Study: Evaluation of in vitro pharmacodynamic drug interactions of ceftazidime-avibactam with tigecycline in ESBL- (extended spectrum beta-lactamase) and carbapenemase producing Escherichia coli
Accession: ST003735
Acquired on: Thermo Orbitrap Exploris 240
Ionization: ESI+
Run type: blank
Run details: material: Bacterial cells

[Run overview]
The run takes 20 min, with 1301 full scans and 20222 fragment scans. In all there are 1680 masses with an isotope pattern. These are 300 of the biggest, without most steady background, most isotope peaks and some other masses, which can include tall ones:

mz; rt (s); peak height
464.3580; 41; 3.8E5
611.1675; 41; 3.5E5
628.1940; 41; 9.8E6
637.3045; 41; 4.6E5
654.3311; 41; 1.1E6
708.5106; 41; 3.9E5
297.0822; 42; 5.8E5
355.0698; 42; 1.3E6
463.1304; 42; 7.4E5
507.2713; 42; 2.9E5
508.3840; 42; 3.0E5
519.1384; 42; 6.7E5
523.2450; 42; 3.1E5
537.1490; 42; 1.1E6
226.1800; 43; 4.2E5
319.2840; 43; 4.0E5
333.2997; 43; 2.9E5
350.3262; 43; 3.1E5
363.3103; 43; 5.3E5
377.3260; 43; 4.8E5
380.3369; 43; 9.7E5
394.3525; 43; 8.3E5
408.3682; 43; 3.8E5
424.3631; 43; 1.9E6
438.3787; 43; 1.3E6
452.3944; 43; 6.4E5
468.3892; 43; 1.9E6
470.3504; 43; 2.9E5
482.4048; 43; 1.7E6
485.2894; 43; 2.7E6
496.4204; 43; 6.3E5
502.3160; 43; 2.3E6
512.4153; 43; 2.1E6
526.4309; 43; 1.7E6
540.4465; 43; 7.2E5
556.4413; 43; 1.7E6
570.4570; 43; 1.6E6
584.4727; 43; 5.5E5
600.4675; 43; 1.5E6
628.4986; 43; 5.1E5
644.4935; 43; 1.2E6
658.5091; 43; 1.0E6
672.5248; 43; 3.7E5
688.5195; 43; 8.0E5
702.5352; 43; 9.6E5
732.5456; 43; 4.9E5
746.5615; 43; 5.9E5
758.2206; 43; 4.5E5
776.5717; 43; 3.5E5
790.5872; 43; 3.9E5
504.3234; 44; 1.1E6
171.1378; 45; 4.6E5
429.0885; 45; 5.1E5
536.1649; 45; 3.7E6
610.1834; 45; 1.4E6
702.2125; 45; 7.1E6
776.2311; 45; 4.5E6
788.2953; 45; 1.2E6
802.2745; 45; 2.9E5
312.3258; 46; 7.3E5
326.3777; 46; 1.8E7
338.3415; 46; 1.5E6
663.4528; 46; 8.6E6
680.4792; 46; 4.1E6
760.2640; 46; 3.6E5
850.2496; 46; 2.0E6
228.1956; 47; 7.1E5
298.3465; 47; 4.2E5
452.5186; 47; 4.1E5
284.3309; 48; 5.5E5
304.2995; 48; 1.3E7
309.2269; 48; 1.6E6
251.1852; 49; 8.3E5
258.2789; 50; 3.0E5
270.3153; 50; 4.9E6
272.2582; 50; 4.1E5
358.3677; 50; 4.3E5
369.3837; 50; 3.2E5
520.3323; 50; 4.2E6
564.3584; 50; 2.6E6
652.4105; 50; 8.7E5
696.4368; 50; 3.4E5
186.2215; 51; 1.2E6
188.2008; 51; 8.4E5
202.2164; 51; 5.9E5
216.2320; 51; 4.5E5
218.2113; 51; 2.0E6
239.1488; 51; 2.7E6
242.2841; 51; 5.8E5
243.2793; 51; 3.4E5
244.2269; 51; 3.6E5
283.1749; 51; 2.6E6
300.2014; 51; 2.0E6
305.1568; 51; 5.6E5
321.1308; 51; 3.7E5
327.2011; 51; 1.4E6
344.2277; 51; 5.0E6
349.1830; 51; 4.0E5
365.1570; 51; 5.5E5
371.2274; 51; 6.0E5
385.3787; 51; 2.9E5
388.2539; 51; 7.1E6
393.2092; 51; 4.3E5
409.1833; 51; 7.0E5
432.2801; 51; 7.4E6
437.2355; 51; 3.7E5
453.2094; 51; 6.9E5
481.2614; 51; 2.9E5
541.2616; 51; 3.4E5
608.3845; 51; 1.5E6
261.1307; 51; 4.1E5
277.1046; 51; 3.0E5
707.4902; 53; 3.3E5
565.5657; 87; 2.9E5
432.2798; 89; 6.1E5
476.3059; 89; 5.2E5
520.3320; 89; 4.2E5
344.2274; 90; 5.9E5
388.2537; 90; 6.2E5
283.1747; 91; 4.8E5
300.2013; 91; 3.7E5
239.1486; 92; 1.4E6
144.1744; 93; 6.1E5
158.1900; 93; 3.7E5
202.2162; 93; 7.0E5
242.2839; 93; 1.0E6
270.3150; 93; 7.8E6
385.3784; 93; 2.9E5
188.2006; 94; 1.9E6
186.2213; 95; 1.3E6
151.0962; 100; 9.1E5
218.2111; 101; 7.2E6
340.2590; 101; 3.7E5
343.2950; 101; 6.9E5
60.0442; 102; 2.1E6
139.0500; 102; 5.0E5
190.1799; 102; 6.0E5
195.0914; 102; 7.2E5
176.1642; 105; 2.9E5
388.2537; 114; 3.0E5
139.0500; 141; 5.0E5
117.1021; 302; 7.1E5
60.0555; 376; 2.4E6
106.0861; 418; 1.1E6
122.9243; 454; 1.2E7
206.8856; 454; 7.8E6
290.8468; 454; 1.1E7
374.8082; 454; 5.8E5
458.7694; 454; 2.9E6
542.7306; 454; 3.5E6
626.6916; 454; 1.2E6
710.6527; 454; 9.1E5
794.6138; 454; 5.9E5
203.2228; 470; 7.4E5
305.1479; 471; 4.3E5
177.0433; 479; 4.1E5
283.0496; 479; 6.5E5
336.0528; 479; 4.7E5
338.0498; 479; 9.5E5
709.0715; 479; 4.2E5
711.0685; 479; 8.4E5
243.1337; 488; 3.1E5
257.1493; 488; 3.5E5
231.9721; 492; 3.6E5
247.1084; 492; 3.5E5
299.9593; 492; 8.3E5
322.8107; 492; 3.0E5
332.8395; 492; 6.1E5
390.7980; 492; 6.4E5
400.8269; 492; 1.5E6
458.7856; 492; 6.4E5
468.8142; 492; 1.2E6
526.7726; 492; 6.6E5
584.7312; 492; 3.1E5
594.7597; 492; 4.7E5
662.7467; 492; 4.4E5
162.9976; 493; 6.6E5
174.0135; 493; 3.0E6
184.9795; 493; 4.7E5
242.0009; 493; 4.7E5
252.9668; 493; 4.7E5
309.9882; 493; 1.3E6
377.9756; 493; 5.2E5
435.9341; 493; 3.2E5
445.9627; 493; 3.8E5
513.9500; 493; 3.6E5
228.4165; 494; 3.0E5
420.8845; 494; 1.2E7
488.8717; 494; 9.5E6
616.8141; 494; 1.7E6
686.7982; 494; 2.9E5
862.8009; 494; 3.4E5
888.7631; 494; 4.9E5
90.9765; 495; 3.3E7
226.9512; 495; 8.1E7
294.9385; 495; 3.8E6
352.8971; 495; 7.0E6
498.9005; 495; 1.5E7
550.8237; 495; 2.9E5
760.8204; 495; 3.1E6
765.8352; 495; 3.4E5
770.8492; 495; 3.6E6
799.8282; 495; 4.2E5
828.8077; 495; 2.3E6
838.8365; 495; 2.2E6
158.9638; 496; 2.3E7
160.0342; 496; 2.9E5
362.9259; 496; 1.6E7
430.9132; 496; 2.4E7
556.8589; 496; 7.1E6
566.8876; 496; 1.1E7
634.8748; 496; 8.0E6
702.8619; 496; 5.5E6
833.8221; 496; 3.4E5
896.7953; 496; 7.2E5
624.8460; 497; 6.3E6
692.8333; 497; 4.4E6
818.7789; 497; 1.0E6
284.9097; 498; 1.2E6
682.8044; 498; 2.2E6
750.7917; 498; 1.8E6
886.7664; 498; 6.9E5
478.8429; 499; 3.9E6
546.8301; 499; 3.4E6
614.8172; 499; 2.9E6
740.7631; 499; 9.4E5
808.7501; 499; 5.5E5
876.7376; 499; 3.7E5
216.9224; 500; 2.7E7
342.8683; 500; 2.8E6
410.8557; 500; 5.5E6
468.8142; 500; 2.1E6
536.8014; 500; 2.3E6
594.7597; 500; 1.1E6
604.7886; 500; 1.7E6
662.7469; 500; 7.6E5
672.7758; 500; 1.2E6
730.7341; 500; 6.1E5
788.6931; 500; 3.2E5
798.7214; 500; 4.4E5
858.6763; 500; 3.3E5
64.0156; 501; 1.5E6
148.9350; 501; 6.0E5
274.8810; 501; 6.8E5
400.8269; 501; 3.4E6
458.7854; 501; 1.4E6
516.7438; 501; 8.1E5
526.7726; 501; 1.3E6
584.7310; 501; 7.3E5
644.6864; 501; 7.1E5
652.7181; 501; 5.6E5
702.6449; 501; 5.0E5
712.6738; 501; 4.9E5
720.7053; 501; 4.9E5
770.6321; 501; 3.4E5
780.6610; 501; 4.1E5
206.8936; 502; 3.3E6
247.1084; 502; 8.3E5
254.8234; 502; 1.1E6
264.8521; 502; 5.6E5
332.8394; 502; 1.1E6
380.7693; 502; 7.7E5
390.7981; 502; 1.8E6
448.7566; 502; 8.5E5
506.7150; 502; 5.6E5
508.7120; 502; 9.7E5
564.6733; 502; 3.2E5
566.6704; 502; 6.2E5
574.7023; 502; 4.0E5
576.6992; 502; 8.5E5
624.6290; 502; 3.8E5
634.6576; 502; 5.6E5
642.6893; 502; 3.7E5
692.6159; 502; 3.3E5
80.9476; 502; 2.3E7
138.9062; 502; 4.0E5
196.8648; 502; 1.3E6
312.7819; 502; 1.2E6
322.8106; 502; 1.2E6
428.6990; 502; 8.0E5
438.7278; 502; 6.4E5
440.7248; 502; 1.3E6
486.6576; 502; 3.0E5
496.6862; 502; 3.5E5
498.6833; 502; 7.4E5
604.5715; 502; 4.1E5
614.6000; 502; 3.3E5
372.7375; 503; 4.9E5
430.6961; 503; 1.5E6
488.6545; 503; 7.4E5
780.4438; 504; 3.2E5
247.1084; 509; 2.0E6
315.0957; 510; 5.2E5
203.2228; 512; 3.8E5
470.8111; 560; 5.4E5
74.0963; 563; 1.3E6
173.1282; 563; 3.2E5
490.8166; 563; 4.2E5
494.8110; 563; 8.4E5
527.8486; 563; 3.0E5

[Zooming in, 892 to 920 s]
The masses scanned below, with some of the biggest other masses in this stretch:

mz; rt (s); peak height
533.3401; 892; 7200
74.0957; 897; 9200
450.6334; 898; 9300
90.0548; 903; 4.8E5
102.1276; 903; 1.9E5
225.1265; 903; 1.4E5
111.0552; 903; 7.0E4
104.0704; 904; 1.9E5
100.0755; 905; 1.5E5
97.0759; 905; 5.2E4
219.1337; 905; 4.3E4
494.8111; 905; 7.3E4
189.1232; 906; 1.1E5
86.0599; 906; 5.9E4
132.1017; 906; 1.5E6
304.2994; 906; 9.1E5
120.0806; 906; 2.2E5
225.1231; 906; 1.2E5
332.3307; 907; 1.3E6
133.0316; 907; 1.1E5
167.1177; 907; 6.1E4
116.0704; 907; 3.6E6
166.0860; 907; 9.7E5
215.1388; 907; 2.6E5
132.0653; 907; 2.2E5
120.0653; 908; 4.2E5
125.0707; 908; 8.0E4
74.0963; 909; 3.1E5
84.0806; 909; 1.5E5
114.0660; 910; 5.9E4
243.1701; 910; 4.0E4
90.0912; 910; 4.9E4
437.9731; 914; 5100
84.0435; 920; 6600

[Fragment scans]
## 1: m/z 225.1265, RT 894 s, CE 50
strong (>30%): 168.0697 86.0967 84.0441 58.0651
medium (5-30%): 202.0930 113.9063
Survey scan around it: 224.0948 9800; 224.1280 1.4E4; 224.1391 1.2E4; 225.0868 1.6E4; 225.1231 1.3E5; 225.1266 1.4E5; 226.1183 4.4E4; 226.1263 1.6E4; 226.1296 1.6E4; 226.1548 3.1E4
Ion formula C8H21N2O3S+; adduct and structure open. Class: Organic sulfonic acids and derivatives.
Annotated peaks: m/z 58.0651 C3H8N+ | m/z 84.0441 C4H6NO+ | m/z 86.0967 C5H12N+ | m/z 168.0697 C5H14NO3S+

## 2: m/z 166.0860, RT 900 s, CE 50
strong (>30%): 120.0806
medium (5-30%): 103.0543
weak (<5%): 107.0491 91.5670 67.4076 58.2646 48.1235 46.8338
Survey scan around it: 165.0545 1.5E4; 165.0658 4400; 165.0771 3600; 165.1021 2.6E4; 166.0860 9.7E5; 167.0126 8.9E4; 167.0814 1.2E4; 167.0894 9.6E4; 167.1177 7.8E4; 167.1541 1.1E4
C9H11NO2, seen as [M+H]+; assigned to Phenylalanine, NC(Cc1ccccc1)C(=O)O. Class: Carboxylic acids and derivatives.
Annotated peaks: m/z 103.0543 C8H7+ | m/z 120.0806 C8H10N+ phenylalanine immonium
Candidates for C9H11NO2 [M+H]+, with the chance of each: 95% Phenylalanine, NC(Cc1ccccc1)C(=O)O | 5% something else

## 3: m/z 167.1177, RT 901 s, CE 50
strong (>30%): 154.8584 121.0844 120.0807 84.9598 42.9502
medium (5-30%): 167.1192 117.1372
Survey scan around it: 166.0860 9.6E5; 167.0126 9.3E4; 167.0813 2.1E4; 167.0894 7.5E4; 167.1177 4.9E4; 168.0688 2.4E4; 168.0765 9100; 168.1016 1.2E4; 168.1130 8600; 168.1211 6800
Best ion formula, uncertain: C9H15N2O+. This scan alone may not settle the call. Some main peaks are unassigned, so the spectrum may be mixed. The spectrum may be mixed.

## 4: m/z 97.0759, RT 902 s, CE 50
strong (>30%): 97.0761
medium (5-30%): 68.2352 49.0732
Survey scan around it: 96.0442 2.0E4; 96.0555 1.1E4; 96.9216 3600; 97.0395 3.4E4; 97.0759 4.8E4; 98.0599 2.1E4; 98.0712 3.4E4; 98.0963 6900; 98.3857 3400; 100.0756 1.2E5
Best ion formula, uncertain: C5H9N2+. Another ion of the same compound would help confirm this.

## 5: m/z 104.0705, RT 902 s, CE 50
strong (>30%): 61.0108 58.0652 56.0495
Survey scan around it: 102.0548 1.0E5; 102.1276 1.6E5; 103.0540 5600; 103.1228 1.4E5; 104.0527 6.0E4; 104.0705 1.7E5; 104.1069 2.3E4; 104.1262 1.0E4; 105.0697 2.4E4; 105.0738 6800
Likely formula C4H9NO2 ([M+H]+, ion C4H10NO2+).
Annotated peaks: m/z 56.0495 C3H6N+ | m/z 58.0652 C3H8N+
Candidates for C4H9NO2 [M+H]+, with the chance of each: 11% (3-aminooxetan-3-yl)methanol, NC1(CO)COC1 | 89% something else

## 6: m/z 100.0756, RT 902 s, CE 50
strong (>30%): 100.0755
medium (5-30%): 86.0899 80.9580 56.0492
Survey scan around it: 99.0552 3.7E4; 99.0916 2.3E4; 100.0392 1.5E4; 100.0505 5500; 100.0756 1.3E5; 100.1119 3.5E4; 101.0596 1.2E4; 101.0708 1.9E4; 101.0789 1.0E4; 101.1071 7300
Ion formula C5H10NO+; adduct and structure open.

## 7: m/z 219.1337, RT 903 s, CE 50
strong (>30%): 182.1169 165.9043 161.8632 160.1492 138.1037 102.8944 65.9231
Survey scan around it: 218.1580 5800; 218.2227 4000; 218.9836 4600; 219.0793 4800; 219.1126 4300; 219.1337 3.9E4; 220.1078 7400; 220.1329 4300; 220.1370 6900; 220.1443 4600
Ion formula C9H19N2O4+; adduct and structure open. This scan alone may not settle the call. Some main peaks are unassigned, so the spectrum may be mixed.

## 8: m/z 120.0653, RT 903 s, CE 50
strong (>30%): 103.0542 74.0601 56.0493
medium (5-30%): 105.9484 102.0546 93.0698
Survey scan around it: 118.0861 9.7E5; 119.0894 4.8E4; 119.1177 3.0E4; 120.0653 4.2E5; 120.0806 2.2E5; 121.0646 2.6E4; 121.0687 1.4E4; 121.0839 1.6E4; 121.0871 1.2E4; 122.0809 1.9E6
Ion formula C4H10NO3+; adduct and structure open.

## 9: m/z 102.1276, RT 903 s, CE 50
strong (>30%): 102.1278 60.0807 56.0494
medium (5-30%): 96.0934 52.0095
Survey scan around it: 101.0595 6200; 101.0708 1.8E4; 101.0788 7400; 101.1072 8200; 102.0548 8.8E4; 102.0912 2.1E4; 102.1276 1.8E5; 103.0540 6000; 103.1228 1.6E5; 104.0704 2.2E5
Likely formula C6H15N ([M+H]+, ion C6H16N+).

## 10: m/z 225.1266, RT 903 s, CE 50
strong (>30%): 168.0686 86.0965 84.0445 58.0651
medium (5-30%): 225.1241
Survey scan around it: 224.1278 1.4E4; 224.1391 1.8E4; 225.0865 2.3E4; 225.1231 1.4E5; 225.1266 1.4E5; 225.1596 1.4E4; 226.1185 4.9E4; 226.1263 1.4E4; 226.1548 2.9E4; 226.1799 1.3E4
Best ion formula, uncertain: C8H21N2O3S+. The spectrum may be mixed.
Annotated peaks: m/z 58.0651 C3H8N+ | m/z 84.0445 C4H6NO+ | m/z 86.0965 C5H12N+ | m/z 168.0686 C5H14NO3S+
Candidates for C8H21N2O3S [M]+, with the chance of each: 24% 3-aminopropyl-dimethyl-(3-sulfopropyl)azanium, C[N+](C)(CCCN)CCCS(=O)(=O)O | 76% something else

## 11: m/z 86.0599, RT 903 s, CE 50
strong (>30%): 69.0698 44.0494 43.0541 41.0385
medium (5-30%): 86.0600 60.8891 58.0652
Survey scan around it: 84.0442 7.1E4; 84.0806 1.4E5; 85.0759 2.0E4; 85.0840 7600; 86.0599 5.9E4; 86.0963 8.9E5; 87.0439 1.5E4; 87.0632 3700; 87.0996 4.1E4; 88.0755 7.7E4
Likely formula C4H7NO ([M+H]+, ion C4H8NO+). The spectrum may be mixed.
Annotated peaks: m/z 41.0385 C3H5+ | m/z 43.0541 C3H7+ | m/z 44.0494 C2H6N+ | m/z 58.0652 C3H8N+ | m/z 86.0600 precursor
Candidates for C4H7NO [M+H]+, with the chance of each: 10% pyrrolidin-3-one, O=C1CCNC1 | 3% 2-methylazetidin-3-one, CC1NCC1=O | 87% something else

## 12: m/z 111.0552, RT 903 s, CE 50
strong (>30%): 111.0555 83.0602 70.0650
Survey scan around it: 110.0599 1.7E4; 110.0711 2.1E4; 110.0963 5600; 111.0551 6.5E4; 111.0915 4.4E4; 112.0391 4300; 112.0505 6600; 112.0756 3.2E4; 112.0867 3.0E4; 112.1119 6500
Ion formula C5H7N2O+; adduct and structure open.
Annotated peaks: m/z 83.0602 C4H7N2+ | m/z 111.0555 precursor

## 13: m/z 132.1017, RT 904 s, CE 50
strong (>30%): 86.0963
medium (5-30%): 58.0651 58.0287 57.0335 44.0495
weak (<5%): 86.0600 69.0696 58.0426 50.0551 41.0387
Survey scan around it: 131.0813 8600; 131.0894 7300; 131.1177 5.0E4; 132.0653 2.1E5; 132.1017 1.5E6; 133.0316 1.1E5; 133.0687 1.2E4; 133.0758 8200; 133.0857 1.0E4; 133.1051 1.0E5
[M+H]+ of C6H13NO2; probably Leucine, CC(C)CC(N)C(=O)O or a near isomer. Class: Carboxylic acids and derivatives.
Annotated peaks: m/z 44.0495 C2H6N+ | m/z 57.0335 C3H5O+ | m/z 58.0287 C2H4NO+ | m/z 58.0651 C3H8N+ | m/z 69.0696 C5H9+ | m/z 86.0600 C4H8NO+ | m/z 86.0963 C5H12N+

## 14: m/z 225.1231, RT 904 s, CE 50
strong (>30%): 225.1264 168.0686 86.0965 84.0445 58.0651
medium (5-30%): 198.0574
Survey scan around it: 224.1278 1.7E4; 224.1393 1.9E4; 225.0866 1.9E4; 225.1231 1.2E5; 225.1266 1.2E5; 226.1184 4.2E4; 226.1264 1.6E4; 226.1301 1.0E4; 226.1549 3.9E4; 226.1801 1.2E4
Ion formula C11H17N2O3+; adduct and structure open. This scan alone may not settle the call. The spectrum may be mixed.
Annotated peaks: m/z 58.0651 C3H8N+ | m/z 84.0445 C4H6NO+ | m/z 86.0965 C5H12N+

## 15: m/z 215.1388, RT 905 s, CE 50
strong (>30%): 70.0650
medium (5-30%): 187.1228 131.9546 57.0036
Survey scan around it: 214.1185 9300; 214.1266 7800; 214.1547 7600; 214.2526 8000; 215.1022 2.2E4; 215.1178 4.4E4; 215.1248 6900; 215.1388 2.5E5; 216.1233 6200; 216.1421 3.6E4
Best ion formula, uncertain: C10H19N2O3+. Class: Carboxylic acids and derivatives.
Annotated peaks: m/z 70.0650 C4H8N+

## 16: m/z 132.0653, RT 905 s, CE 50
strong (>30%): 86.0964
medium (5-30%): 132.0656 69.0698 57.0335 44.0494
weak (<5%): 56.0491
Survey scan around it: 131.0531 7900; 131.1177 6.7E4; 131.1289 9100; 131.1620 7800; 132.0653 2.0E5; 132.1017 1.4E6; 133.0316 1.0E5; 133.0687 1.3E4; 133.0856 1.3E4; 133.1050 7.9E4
Ion formula C5H10NO3+; adduct and structure open. Some main peaks are unassigned, so the spectrum may be mixed. The spectrum may be mixed.

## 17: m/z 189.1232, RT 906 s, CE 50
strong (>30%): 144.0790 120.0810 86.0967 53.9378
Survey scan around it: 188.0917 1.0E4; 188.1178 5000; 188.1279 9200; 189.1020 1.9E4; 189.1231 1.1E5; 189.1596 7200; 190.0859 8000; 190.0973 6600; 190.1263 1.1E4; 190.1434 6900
Best ion formula, uncertain: C8H17N2O3+. Class: Carboxylic acids and derivatives.
Annotated peaks: m/z 86.0967 C5H12N+

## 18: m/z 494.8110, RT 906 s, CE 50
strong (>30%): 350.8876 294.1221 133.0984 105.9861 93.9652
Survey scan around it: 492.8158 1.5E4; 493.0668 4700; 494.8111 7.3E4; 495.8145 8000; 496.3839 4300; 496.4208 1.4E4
Likely inorganic or metal-containing ion.

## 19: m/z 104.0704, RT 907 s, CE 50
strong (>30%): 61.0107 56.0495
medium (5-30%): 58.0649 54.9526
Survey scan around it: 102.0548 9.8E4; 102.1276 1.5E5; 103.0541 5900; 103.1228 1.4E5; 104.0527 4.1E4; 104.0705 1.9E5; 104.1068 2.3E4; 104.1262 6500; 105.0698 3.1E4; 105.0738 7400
Likely formula C4H9NO2 ([M+H]+, ion C4H10NO2+).
Annotated peaks: m/z 56.0495 C3H6N+ | m/z 58.0649 C3H8N+
Candidates for C4H9NO2 [M+H]+, with the chance of each: 11% (3-aminooxetan-3-yl)methanol, NC1(CO)COC1 | 89% something else

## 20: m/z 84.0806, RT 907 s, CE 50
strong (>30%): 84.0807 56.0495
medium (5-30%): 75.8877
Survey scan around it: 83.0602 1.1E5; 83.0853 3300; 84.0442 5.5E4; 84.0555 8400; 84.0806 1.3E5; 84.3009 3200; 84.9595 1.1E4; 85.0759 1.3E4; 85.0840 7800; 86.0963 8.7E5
Ion formula C5H10N+; adduct and structure open. May be an in-source fragment.
Annotated peaks: m/z 56.0495 C3H6N+ | m/z 84.0807 precursor

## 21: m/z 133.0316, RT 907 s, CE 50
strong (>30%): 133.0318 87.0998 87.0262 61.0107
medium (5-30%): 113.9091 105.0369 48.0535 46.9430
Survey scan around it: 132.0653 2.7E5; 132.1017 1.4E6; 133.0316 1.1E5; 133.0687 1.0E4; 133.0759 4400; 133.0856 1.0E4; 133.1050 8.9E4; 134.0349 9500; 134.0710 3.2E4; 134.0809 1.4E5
Ion formula C5H9O2S+; adduct and structure open.
Annotated peaks: m/z 61.0107 C2H5S+ | m/z 87.0262 C4H7S+ | m/z 105.0369 C4H9OS+ | m/z 133.0318 precursor

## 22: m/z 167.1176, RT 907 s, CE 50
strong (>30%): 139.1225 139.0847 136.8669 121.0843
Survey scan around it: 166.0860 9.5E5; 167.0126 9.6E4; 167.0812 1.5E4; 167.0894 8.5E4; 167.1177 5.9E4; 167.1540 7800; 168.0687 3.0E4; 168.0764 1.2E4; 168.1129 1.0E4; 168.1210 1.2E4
Best ion formula, uncertain: C9H15N2O+. Some main peaks are unassigned, so the spectrum may be mixed. The spectrum may be mixed.

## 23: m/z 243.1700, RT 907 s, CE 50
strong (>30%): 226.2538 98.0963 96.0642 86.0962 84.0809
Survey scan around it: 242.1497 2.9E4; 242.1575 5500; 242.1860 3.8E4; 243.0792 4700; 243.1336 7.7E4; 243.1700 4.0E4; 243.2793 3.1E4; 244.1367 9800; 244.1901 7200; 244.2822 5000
Ion formula C12H23N2O3+; adduct and structure open. Class: Carboxylic acids and derivatives.
Annotated peaks: m/z 84.0809 C5H10N+ | m/z 86.0962 C5H12N+ | m/z 98.0963 C6H12N+

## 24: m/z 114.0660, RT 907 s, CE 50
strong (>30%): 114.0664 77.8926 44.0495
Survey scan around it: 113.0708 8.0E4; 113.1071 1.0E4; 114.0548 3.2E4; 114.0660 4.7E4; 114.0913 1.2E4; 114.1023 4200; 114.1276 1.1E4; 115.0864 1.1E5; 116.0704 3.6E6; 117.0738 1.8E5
Likely Creatinine, CN1CC(=O)NC1=N (C4H7N3O, [M+H]+). This scan alone may not settle the call. The spectrum may be mixed.
Annotated peaks: m/z 44.0495 C2H6N+ | m/z 114.0664 precursor
Candidates for C4H7N3O [M+H]+, with the chance of each: 74% Creatinine, CN1CC(=O)NC1=N | 26% something else

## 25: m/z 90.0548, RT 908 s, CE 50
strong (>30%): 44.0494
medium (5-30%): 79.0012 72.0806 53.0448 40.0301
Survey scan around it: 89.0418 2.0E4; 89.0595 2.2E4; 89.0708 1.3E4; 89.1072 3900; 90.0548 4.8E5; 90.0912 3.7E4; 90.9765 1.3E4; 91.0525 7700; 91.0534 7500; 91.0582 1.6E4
Likely formula C3H7NO2 ([M+H]+, ion C3H8NO2+).
Annotated peaks: m/z 44.0494 C2H6N+
Candidates for C3H7NO2 [M+H]+, with the chance of each: 26% Sarcosine, CNCC(=O)O | 74% something else

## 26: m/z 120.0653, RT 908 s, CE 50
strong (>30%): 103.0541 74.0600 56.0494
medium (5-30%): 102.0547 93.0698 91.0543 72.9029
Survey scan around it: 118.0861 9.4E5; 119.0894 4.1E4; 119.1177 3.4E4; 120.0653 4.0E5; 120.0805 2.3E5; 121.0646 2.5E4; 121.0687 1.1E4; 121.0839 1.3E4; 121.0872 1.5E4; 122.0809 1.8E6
Ion formula C4H10NO3+; adduct and structure open.

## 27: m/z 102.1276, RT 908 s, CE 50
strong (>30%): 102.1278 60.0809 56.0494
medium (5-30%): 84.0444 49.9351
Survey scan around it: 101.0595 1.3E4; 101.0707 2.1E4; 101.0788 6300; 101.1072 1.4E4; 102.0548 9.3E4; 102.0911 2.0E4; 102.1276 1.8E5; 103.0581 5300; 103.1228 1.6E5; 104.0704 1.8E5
Likely formula C6H15N ([M+H]+, ion C6H16N+).

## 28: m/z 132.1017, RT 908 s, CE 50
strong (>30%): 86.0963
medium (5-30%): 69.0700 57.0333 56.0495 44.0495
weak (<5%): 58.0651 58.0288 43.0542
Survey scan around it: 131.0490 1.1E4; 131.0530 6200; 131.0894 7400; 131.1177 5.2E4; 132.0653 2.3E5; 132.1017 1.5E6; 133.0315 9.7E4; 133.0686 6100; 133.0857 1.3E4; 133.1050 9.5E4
[M+H]+ of C6H13NO2; probably Leucine, CC(C)CC(N)C(=O)O or a near isomer. Class: Carboxylic acids and derivatives.
Annotated peaks: m/z 43.0542 C3H7+ | m/z 44.0495 C2H6N+ | m/z 56.0495 C3H6N+ | m/z 57.0333 C3H5O+ | m/z 58.0651 C3H8N+ | m/z 69.0700 C5H9+ | m/z 86.0963 C5H12N+

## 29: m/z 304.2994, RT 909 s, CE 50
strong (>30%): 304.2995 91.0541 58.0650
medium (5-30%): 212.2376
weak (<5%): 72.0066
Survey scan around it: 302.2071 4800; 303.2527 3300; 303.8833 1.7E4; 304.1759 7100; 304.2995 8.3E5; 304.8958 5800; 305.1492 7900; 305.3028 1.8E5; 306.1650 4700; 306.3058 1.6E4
Benzododecinium, CCCCCCCCCCCC[N+](C)(C)Cc1ccccc1 or a close isomer (C21H38N, [M]+). Class: Benzene and substituted derivatives.
Annotated peaks: m/z 58.0650 C3H8N+ | m/z 91.0541 C7H7+ | m/z 212.2376 C14H30N+ | m/z 304.2995 precursor

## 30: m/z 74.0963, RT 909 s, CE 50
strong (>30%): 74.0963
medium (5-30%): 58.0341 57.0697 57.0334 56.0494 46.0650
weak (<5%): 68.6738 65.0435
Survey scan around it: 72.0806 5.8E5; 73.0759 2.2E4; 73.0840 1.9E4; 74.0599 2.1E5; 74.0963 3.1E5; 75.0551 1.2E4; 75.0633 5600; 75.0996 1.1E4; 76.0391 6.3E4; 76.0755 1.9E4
Likely formula C4H11N ([M+H]+, ion C4H12N+).

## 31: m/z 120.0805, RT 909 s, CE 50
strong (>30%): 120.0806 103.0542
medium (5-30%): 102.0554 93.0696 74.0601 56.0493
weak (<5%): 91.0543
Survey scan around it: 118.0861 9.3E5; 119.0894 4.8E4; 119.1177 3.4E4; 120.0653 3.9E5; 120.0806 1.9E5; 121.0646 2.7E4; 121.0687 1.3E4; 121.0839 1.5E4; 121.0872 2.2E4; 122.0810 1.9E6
Ion formula C8H10N+; adduct and structure open. May be an in-source fragment.
Annotated peaks: m/z 56.0493 C3H6N+ | m/z 91.0543 C7H7+ | m/z 93.0696 C7H9+ | m/z 103.0542 C8H7+ | m/z 120.0806 precursor

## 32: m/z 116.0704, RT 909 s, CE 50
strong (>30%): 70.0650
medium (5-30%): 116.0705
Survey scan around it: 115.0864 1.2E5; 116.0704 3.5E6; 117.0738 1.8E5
Ion formula C5H10NO2+; adduct and structure open. May be an in-source fragment.
Annotated peaks: m/z 70.0650 C4H8N+ | m/z 116.0705 precursor

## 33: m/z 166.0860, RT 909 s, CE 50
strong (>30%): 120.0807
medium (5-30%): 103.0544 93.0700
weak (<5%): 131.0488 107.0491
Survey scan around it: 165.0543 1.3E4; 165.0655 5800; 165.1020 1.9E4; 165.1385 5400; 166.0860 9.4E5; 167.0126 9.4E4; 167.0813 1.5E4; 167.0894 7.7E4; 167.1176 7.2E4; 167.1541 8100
Phenylalanine, C9H11NO2, [M+H]+, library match (level 2). SMILES NC(Cc1ccccc1)C(=O)O. Belongs to Carboxylic acids and derivatives.
Annotated peaks: m/z 93.0700 C7H9+ | m/z 103.0544 C8H7+ | m/z 107.0491 C7H7O+ | m/z 120.0807 C8H10N+ | m/z 131.0488 C9H7O+

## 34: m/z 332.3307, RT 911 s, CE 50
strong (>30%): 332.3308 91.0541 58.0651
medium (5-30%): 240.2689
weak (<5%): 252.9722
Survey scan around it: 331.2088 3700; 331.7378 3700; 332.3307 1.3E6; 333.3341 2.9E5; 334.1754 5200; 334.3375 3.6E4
Ion formula C23H42N+; adduct and structure open. Class: Benzene and substituted derivatives.
Annotated peaks: m/z 58.0651 C3H8N+ | m/z 91.0541 C7H7+ | m/z 240.2689 C16H34N+ | m/z 332.3308 precursor

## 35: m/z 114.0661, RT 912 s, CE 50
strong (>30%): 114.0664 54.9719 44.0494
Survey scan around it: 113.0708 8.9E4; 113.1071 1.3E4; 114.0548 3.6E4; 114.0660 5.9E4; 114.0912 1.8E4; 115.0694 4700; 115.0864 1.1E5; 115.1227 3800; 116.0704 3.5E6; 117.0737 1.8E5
Likely formula C4H7N3O ([M+H]+, ion C4H8N3O+). This scan alone may not settle the call. The spectrum may be mixed.
Annotated peaks: m/z 44.0494 C2H6N+ | m/z 114.0664 precursor

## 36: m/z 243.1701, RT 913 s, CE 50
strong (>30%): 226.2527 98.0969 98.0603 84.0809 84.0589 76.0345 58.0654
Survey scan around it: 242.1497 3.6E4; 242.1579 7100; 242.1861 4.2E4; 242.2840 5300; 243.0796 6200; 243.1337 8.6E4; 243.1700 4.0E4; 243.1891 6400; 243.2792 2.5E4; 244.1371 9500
Ion formula C12H23N2O3+; adduct and structure open. Class: Carboxylic acids and derivatives.
Annotated peaks: m/z 58.0654 C3H8N+ | m/z 84.0809 C5H10N+ | m/z 98.0603 C5H8NO+ | m/z 98.0969 C6H12N+

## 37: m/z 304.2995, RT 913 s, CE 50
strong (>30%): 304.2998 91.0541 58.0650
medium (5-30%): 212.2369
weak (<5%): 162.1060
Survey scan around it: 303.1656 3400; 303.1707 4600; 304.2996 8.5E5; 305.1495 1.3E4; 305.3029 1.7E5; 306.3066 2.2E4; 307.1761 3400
Benzododecinium, CCCCCCCCCCCC[N+](C)(C)Cc1ccccc1 or a close isomer (C21H38N, [M]+). Class: Benzene and substituted derivatives.
Annotated peaks: m/z 58.0650 C3H8N+ | m/z 91.0541 C7H7+ | m/z 212.2369 C14H30N+ | m/z 304.2998 precursor

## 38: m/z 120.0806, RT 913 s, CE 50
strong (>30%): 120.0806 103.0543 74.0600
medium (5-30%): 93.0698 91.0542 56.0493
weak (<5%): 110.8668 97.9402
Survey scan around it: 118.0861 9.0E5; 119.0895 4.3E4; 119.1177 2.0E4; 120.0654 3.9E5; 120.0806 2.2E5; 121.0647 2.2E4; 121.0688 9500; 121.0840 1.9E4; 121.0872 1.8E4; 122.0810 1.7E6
Ion formula C8H10N+; adduct and structure open. May be an in-source fragment.
Annotated peaks: m/z 56.0493 C3H6N+ | m/z 91.0542 C7H7+ | m/z 93.0698 C7H9+ | m/z 103.0543 C8H7+ | m/z 120.0806 precursor

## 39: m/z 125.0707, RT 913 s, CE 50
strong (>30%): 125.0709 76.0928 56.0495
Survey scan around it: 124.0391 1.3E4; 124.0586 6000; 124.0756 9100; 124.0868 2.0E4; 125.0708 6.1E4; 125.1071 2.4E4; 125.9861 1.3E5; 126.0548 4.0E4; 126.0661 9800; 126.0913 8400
Ion formula C6H9N2O+; adduct and structure open. Another ion of the same compound would help confirm this.
Annotated peaks: m/z 56.0495 C3H6N+ | m/z 125.0709 precursor

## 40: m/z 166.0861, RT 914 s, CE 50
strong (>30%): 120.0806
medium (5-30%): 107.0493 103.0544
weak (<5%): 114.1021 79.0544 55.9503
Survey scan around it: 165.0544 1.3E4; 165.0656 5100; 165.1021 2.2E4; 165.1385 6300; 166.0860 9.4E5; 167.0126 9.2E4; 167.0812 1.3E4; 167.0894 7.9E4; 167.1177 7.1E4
C9H11NO2, seen as [M+H]+; assigned to Phenylalanine, NC(Cc1ccccc1)C(=O)O. Class: Carboxylic acids and derivatives.
Annotated peaks: m/z 79.0544 C6H7+ | m/z 103.0544 C8H7+ | m/z 107.0493 C7H7O+ | m/z 120.0806 C8H10N+ phenylalanine immonium
Candidates for C9H11NO2 [M+H]+, with the chance of each: 94% Phenylalanine, NC(Cc1ccccc1)C(=O)O | 6% something else

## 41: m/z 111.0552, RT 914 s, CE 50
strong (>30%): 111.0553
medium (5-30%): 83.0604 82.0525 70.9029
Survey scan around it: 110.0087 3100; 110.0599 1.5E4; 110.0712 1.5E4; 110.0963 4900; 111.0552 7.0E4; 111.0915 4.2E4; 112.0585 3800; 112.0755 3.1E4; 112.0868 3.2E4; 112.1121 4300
Ion formula C5H7N2O+; adduct and structure open.
Annotated peaks: m/z 83.0604 C4H7N2+ | m/z 111.0553 precursor
Candidates for C5H6N2O [M+H]+, with the chance of each: 30% Imidazole-4-acetaldehyde, O=CCc1c[nH]cn1 | 70% something else

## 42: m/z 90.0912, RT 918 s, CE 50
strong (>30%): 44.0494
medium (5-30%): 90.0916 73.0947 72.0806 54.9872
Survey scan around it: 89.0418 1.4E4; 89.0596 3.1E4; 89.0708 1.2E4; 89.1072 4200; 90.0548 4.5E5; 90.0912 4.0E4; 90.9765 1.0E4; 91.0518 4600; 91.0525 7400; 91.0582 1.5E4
Likely formula C4H11NO ([M+H]+, ion C4H12NO+). Class: Organonitrogen compounds.
Annotated peaks: m/z 44.0494 C2H6N+ | m/z 72.0806 C4H10N+ | m/z 90.0916 precursor
Candidates for C4H11NO [M+H]+, with the chance of each: 30% Dimethylethanolamine, CN(C)CCO | 3% 2-(ethylamino)ethanol, CCNCCO | 67% something else

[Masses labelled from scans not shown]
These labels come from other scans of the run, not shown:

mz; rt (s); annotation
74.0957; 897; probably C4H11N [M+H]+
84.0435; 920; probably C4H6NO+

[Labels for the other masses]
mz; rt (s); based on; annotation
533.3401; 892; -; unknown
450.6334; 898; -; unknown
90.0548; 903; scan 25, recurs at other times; probably C3H7NO2 [M+H]+ (perhaps background, or a peak's tail)
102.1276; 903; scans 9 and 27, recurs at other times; probably C6H15N [M+H]+ (perhaps background, or a peak's tail)
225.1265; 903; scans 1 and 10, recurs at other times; C8H21N2O3S+ (perhaps background, or a peak's tail)
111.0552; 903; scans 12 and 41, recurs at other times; C5H7N2O+ (perhaps background, or a peak's tail)
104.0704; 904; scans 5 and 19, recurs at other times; probably C4H9NO2 [M+H]+ (perhaps background, or a peak's tail)
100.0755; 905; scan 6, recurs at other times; probably C5H10NO+ (perhaps background, or a peak's tail)
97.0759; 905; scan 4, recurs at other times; tentatively C5H9N2+ (perhaps background, or a peak's tail)
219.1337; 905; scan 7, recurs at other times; probably C9H19N2O4+ (the spectrum may be mixed) (perhaps background, or a peak's tail)
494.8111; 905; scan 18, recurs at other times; probably an inorganic or metal-containing ion (perhaps background, or a peak's tail)
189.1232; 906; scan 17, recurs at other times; tentatively C8H17N2O3+ (perhaps background, or a peak's tail)
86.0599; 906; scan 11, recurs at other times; probably C4H7NO [M+H]+ (the spectrum may be mixed) (perhaps background, or a peak's tail)
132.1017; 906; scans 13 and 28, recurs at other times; likely Leucine or an isomer, C6H13NO2 [M+H]+ (perhaps background, or a peak's tail)
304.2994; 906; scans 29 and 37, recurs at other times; Benzododecinium or an isomer, C21H38N [M]+, usually a lab contaminant (perhaps background, or a peak's tail)
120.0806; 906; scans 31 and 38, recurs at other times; C8H10N+ (perhaps background, or a peak's tail)
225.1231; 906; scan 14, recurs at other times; probably C11H17N2O3+ (the spectrum may be mixed) (perhaps background, or a peak's tail)
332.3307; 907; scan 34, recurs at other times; C23H42N+ (perhaps background, or a peak's tail)
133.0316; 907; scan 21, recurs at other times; C5H9O2S+ (perhaps background, or a peak's tail)
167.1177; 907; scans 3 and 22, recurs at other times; tentatively C9H15N2O+ (the spectrum may be mixed) (perhaps background, or a peak's tail)
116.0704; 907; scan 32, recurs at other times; probably C5H10NO2+ (perhaps background, or a peak's tail)
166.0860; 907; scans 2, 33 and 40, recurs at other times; Phenylalanine, C9H11NO2 [M+H]+ (perhaps background, or a peak's tail)
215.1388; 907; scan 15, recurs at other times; tentatively C10H19N2O3+ (perhaps background, or a peak's tail)
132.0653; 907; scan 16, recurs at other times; probably C5H10NO3+ (the spectrum may be mixed) (perhaps background, or a peak's tail)
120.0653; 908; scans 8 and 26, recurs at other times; probably C4H10NO3+ (perhaps background, or a peak's tail)
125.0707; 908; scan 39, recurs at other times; probably C6H9N2O+ (perhaps background, or a peak's tail)
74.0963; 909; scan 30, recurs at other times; probably C4H11N [M+H]+ (perhaps background, or a peak's tail)
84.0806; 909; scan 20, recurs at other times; C5H10N+ (perhaps background, or a peak's tail)
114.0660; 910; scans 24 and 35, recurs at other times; likely Creatinine, C4H7N3O [M+H]+ (the spectrum may be mixed) (perhaps background, or a peak's tail)
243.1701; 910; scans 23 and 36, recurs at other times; C12H23N2O3+ (perhaps background, or a peak's tail)
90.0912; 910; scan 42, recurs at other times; probably C4H11NO [M+H]+ (perhaps background, or a peak's tail)
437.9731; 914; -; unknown